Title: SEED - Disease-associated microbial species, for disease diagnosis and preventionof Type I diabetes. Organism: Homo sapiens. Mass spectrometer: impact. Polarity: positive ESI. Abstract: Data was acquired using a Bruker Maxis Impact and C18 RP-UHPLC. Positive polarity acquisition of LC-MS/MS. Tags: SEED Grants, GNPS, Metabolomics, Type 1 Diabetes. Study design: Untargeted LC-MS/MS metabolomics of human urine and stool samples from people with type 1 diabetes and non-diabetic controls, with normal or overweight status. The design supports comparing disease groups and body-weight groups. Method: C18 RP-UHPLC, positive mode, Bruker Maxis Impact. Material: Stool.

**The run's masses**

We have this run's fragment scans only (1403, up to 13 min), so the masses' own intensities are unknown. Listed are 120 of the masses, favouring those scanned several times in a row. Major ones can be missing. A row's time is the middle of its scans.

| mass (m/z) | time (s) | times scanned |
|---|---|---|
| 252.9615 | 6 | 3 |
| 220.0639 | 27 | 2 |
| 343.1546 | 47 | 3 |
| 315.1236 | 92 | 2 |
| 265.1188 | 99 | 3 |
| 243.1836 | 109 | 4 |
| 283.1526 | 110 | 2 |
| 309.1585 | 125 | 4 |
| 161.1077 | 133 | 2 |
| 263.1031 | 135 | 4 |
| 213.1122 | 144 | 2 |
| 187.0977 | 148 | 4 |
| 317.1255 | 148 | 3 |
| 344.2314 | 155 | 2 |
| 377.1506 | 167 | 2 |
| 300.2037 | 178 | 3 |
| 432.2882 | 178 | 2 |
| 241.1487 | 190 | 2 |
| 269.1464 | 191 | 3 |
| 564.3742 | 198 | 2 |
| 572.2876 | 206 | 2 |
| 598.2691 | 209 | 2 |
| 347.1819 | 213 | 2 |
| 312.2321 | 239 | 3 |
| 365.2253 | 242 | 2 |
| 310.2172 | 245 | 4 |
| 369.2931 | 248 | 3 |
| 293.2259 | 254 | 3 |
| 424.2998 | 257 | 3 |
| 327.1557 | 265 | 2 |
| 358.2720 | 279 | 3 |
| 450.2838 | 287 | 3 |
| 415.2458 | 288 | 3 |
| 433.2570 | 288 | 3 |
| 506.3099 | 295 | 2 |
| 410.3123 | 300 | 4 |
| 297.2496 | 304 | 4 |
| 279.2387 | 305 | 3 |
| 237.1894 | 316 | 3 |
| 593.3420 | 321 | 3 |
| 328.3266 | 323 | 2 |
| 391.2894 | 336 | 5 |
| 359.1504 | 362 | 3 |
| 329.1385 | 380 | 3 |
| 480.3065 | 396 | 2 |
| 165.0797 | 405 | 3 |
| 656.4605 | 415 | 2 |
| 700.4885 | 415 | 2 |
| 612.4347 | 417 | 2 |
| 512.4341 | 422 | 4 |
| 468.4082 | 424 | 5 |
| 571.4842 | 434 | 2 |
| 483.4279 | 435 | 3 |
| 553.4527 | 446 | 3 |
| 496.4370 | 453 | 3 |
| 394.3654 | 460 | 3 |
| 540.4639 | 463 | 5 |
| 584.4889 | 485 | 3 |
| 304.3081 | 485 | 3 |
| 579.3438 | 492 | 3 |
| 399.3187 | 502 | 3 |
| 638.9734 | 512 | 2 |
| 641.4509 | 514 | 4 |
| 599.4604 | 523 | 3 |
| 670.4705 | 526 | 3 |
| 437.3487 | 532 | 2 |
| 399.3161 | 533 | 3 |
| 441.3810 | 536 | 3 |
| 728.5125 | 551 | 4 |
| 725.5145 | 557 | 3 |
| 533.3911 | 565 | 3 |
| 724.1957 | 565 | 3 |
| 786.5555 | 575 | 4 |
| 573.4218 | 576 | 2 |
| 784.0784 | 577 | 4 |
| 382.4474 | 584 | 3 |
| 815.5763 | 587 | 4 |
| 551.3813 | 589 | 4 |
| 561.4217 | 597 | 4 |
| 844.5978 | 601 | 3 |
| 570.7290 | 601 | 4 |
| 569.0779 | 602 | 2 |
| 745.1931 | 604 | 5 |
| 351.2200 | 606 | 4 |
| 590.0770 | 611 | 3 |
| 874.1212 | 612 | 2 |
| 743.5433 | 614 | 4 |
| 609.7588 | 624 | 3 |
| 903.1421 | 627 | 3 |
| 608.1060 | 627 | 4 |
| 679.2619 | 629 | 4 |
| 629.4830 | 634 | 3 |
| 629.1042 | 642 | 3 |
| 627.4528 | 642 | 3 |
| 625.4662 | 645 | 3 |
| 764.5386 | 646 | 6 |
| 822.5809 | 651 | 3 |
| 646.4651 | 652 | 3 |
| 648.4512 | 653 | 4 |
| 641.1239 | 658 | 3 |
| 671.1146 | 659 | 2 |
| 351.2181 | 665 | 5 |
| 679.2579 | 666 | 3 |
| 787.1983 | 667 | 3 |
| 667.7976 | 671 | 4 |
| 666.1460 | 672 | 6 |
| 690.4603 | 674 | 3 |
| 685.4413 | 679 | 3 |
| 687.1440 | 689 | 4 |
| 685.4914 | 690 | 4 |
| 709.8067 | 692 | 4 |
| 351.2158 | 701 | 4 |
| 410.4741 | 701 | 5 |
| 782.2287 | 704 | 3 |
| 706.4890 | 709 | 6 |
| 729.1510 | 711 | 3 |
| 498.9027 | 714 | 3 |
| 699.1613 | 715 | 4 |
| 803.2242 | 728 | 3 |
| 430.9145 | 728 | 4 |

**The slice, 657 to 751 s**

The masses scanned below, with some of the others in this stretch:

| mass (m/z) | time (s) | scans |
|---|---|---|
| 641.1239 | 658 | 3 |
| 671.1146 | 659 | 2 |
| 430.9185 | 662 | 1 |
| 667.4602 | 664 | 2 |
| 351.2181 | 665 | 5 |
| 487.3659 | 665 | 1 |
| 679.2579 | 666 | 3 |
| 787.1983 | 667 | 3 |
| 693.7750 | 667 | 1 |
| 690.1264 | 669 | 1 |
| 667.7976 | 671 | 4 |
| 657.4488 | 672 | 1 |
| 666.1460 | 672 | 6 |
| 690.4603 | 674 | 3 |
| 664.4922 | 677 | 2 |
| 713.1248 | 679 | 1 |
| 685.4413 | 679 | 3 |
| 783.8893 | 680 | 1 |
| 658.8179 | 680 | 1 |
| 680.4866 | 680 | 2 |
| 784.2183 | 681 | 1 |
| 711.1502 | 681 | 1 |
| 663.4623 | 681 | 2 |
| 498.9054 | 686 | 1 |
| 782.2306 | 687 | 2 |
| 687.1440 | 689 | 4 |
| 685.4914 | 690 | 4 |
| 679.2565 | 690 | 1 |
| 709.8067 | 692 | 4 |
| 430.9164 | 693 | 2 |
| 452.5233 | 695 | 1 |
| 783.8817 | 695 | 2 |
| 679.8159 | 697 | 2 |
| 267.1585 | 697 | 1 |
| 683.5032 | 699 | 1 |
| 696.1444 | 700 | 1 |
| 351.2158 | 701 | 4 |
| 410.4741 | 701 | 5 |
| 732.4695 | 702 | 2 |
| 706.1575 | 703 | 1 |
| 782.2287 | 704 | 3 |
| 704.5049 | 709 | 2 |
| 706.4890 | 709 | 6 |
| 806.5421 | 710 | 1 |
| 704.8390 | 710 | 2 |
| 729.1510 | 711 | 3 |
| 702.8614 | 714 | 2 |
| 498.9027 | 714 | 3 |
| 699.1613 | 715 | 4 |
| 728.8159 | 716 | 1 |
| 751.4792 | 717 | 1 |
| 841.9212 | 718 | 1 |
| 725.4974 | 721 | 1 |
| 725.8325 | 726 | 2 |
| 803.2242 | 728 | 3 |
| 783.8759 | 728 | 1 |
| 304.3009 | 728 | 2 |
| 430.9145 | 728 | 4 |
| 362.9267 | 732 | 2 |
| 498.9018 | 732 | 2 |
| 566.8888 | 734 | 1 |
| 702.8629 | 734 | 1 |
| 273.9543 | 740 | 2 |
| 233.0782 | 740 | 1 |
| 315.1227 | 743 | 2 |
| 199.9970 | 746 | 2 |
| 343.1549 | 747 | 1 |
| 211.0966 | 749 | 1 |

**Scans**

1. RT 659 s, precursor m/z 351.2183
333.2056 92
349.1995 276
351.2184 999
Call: Tentative composition C18H32NaO5+. A better scan would help confirm this.

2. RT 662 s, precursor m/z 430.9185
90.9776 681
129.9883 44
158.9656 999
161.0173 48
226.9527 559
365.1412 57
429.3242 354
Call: Probably not a sample metabolite as such: salt cluster ion, C6H6O12Na7+. (p = 0.84)

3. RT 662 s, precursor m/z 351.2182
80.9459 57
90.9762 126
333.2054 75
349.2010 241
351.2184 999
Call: Tentative composition C18H32NaO5+. A better scan would help confirm this.

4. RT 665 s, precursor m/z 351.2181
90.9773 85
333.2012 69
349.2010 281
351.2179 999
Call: Tentative composition C18H32NaO5+. A better scan would help confirm this.

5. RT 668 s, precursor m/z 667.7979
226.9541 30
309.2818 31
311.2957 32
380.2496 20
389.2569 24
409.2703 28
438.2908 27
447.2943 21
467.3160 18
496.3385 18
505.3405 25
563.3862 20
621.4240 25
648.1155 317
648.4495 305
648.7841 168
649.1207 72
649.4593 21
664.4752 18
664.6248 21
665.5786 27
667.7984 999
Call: Reads as inorganic or metal-containing ion. A better scan would help confirm this. (p = 0.56)

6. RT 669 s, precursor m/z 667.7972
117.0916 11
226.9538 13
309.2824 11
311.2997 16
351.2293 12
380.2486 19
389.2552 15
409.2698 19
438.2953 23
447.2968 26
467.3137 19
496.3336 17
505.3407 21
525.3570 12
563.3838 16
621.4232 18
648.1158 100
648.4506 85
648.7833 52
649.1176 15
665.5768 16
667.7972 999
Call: Reads as inorganic or metal-containing ion. A better scan would help confirm this. (p = 0.54)

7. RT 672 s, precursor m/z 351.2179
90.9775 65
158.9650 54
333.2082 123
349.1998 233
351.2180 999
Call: Tentative composition C18H32NaO5+. A better scan would help confirm this.

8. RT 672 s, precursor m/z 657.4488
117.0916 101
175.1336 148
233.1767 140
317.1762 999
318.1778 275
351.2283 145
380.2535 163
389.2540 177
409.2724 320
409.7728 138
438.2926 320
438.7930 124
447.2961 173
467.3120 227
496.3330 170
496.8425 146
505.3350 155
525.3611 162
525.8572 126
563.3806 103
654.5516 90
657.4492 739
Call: Formula candidates: C36H66O8P+ 0.13.

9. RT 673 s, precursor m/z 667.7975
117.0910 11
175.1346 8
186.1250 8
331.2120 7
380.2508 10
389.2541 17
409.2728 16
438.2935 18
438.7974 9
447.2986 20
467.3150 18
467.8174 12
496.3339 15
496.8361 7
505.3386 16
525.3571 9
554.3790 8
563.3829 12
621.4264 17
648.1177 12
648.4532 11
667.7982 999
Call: Reads as inorganic or metal-containing ion. A better scan would help confirm this. (p = 0.72)

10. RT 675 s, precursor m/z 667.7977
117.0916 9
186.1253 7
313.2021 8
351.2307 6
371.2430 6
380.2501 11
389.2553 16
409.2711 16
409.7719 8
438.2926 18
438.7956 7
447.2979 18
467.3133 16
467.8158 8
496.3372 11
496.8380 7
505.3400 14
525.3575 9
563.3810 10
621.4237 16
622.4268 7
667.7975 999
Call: Reads as inorganic or metal-containing ion. A better scan would help confirm this. (p = 0.61)

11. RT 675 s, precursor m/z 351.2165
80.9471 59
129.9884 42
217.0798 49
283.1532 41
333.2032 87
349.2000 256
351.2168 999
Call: Tentative composition C18H32NaO5+. A better scan would help confirm this.

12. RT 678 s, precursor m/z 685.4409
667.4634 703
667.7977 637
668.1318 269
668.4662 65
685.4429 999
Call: Tentative composition C42H63NaO4P+. Another ion of the same compound would help confirm this. Some main peaks are unassigned, so the spectrum may be mixed.

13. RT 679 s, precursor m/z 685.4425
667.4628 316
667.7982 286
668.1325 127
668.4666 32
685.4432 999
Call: Tentative composition C42H63NaO4P+. Another ion of the same compound would help confirm this.

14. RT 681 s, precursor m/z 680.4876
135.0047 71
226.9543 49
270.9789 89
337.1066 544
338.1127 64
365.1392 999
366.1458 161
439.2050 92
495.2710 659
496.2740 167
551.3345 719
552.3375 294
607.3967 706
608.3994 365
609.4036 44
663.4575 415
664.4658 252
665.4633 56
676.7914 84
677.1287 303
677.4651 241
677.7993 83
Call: Tentative composition C42H67NO4P+. Another ion of the same compound would help confirm this. (p = 0.52).
Fragment ions: m/z 663.4575 C42H64O4P+ loss of NH3; m/z 607.3967 C38H56O4P+ loss of C4H11N; m/z 551.3345 C34H48O4P+; m/z 495.2710 C30H40O4P+; m/z 439.2050 C26H32O4P+

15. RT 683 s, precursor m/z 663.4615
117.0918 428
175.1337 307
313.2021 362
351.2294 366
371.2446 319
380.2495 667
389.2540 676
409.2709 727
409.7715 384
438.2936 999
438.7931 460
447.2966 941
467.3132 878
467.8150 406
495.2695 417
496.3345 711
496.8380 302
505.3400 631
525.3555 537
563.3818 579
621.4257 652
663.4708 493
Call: Tentative composition C42H64O4P+. A better scan would help confirm this.

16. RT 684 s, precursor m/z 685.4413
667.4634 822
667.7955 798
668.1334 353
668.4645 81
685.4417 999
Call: Tentative composition C42H63NaO4P+. Another ion of the same compound would help confirm this. Some main peaks are unassigned, so the spectrum may be mixed.

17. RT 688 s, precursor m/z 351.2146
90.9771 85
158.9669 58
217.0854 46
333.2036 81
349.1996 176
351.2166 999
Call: Tentative composition C18H32NaO5+. A better scan would help confirm this.

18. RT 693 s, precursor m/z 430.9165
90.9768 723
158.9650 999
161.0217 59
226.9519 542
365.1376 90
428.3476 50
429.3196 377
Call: Reads as salt cluster ion. (p = 0.80)

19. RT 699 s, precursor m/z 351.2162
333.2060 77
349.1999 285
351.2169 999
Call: Tentative composition C18H32NaO5+. A better scan would help confirm this.

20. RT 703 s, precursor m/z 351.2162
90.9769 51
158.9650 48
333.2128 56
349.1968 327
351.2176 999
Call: Tentative composition C18H32NaO5+. A better scan would help confirm this.

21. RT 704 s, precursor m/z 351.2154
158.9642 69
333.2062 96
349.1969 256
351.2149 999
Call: Tentative composition C18H32NaO5+. A better scan would help confirm this.

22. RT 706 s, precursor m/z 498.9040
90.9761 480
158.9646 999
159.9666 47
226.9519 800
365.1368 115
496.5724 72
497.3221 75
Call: Reads as salt cluster ion. (p = 0.96)

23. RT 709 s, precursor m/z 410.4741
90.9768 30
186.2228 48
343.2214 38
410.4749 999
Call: Tentative composition C28H60N+.

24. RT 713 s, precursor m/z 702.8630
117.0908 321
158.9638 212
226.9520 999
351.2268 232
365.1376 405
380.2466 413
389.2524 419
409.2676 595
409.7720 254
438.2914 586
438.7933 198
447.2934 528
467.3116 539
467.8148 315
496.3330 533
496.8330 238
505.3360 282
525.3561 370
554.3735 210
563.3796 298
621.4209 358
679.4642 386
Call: Reads as salt cluster ion. A better scan would help confirm this. (p = 0.69)

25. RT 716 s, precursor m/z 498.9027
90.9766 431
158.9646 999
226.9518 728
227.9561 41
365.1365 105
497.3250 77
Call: Reads as salt cluster ion. (p = 0.96)

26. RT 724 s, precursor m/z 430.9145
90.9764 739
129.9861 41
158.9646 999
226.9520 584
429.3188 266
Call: Reads as salt cluster ion. (p = 0.80)

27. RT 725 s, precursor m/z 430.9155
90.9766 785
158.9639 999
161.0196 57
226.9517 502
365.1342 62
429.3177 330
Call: Reads as salt cluster ion. (p = 0.84)

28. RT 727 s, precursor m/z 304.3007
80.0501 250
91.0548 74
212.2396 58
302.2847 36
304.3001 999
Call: Ion formula C21H38N+; adduct and structure open. (p = 1.00). Class: Pyridines and derivatives.
Fragment ions: m/z 304.3001 precursor; m/z 212.2396 C14H30N+ loss of C7H8; m/z 91.0548 C7H7+; m/z 80.0501 C5H6N+

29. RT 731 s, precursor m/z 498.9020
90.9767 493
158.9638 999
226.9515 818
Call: Reads as salt cluster ion. (p = 0.96)

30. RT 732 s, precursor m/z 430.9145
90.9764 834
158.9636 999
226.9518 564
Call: Reads as salt cluster ion. (p = 0.80)

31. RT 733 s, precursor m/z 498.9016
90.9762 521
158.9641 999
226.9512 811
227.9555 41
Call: Reads as salt cluster ion. (p = 0.96)

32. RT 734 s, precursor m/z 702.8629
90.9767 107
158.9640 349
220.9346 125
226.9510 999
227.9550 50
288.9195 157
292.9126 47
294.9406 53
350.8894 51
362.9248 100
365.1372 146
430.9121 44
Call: Reads as salt cluster ion. (p = 0.82)

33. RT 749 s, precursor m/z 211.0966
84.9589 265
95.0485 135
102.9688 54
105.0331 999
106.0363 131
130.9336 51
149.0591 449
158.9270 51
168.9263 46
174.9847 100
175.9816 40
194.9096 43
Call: Formula candidates: C11H15O4+ 0.46.

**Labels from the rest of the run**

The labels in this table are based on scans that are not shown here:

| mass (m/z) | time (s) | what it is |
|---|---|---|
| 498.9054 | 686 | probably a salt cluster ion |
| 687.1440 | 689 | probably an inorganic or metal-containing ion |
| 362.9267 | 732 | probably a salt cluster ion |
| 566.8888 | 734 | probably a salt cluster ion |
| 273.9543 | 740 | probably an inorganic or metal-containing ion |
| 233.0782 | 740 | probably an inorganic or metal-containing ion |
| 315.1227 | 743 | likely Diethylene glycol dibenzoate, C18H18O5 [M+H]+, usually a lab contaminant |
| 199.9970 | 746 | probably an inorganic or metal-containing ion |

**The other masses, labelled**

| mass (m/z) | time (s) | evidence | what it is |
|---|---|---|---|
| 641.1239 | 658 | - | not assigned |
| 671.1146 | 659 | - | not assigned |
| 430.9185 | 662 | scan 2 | probably a salt cluster ion |
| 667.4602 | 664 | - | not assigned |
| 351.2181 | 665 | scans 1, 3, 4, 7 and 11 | tentatively C18H32NaO5+ |
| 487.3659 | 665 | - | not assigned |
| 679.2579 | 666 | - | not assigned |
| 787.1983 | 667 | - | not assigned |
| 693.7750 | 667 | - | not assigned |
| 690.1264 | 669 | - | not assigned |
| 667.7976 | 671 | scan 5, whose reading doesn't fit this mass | not assigned |
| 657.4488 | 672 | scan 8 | not assigned |
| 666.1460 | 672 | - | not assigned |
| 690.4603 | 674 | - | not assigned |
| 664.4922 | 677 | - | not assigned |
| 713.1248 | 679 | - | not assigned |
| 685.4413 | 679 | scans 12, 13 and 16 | tentatively C42H63NaO4P+ (the spectrum may be mixed) |
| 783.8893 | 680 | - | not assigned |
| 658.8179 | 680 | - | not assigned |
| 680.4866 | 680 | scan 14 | tentatively C42H67NO4P+ |
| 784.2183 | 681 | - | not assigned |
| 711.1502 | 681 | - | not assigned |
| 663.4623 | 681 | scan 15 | tentatively C42H64O4P+ |
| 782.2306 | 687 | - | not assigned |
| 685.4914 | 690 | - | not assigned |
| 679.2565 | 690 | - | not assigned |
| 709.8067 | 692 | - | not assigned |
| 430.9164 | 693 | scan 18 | probably a salt cluster ion |
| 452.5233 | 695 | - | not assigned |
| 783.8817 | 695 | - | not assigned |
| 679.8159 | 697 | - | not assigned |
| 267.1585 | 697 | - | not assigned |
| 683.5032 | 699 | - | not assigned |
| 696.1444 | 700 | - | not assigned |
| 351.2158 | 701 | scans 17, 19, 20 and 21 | tentatively C18H32NaO5+ |
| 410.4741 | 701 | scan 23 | tentatively C28H60N+ |
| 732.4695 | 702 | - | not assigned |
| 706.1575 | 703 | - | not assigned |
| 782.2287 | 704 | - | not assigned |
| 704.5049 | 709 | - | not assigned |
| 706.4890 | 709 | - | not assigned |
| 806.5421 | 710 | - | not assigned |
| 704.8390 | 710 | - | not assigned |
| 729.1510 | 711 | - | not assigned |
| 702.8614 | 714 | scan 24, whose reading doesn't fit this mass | not assigned |
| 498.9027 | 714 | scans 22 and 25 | probably a salt cluster ion |
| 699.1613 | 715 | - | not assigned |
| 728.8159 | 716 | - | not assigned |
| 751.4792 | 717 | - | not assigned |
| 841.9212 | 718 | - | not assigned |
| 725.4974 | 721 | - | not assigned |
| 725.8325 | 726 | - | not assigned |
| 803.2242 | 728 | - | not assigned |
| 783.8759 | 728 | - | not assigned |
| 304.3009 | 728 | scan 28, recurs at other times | C21H38N+ (perhaps background, or a peak's tail) |
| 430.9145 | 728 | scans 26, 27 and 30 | probably a salt cluster ion |
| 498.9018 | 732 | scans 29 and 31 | probably a salt cluster ion |
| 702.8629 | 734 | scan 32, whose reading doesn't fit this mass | not assigned |
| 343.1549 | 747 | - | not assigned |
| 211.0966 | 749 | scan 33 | not assigned |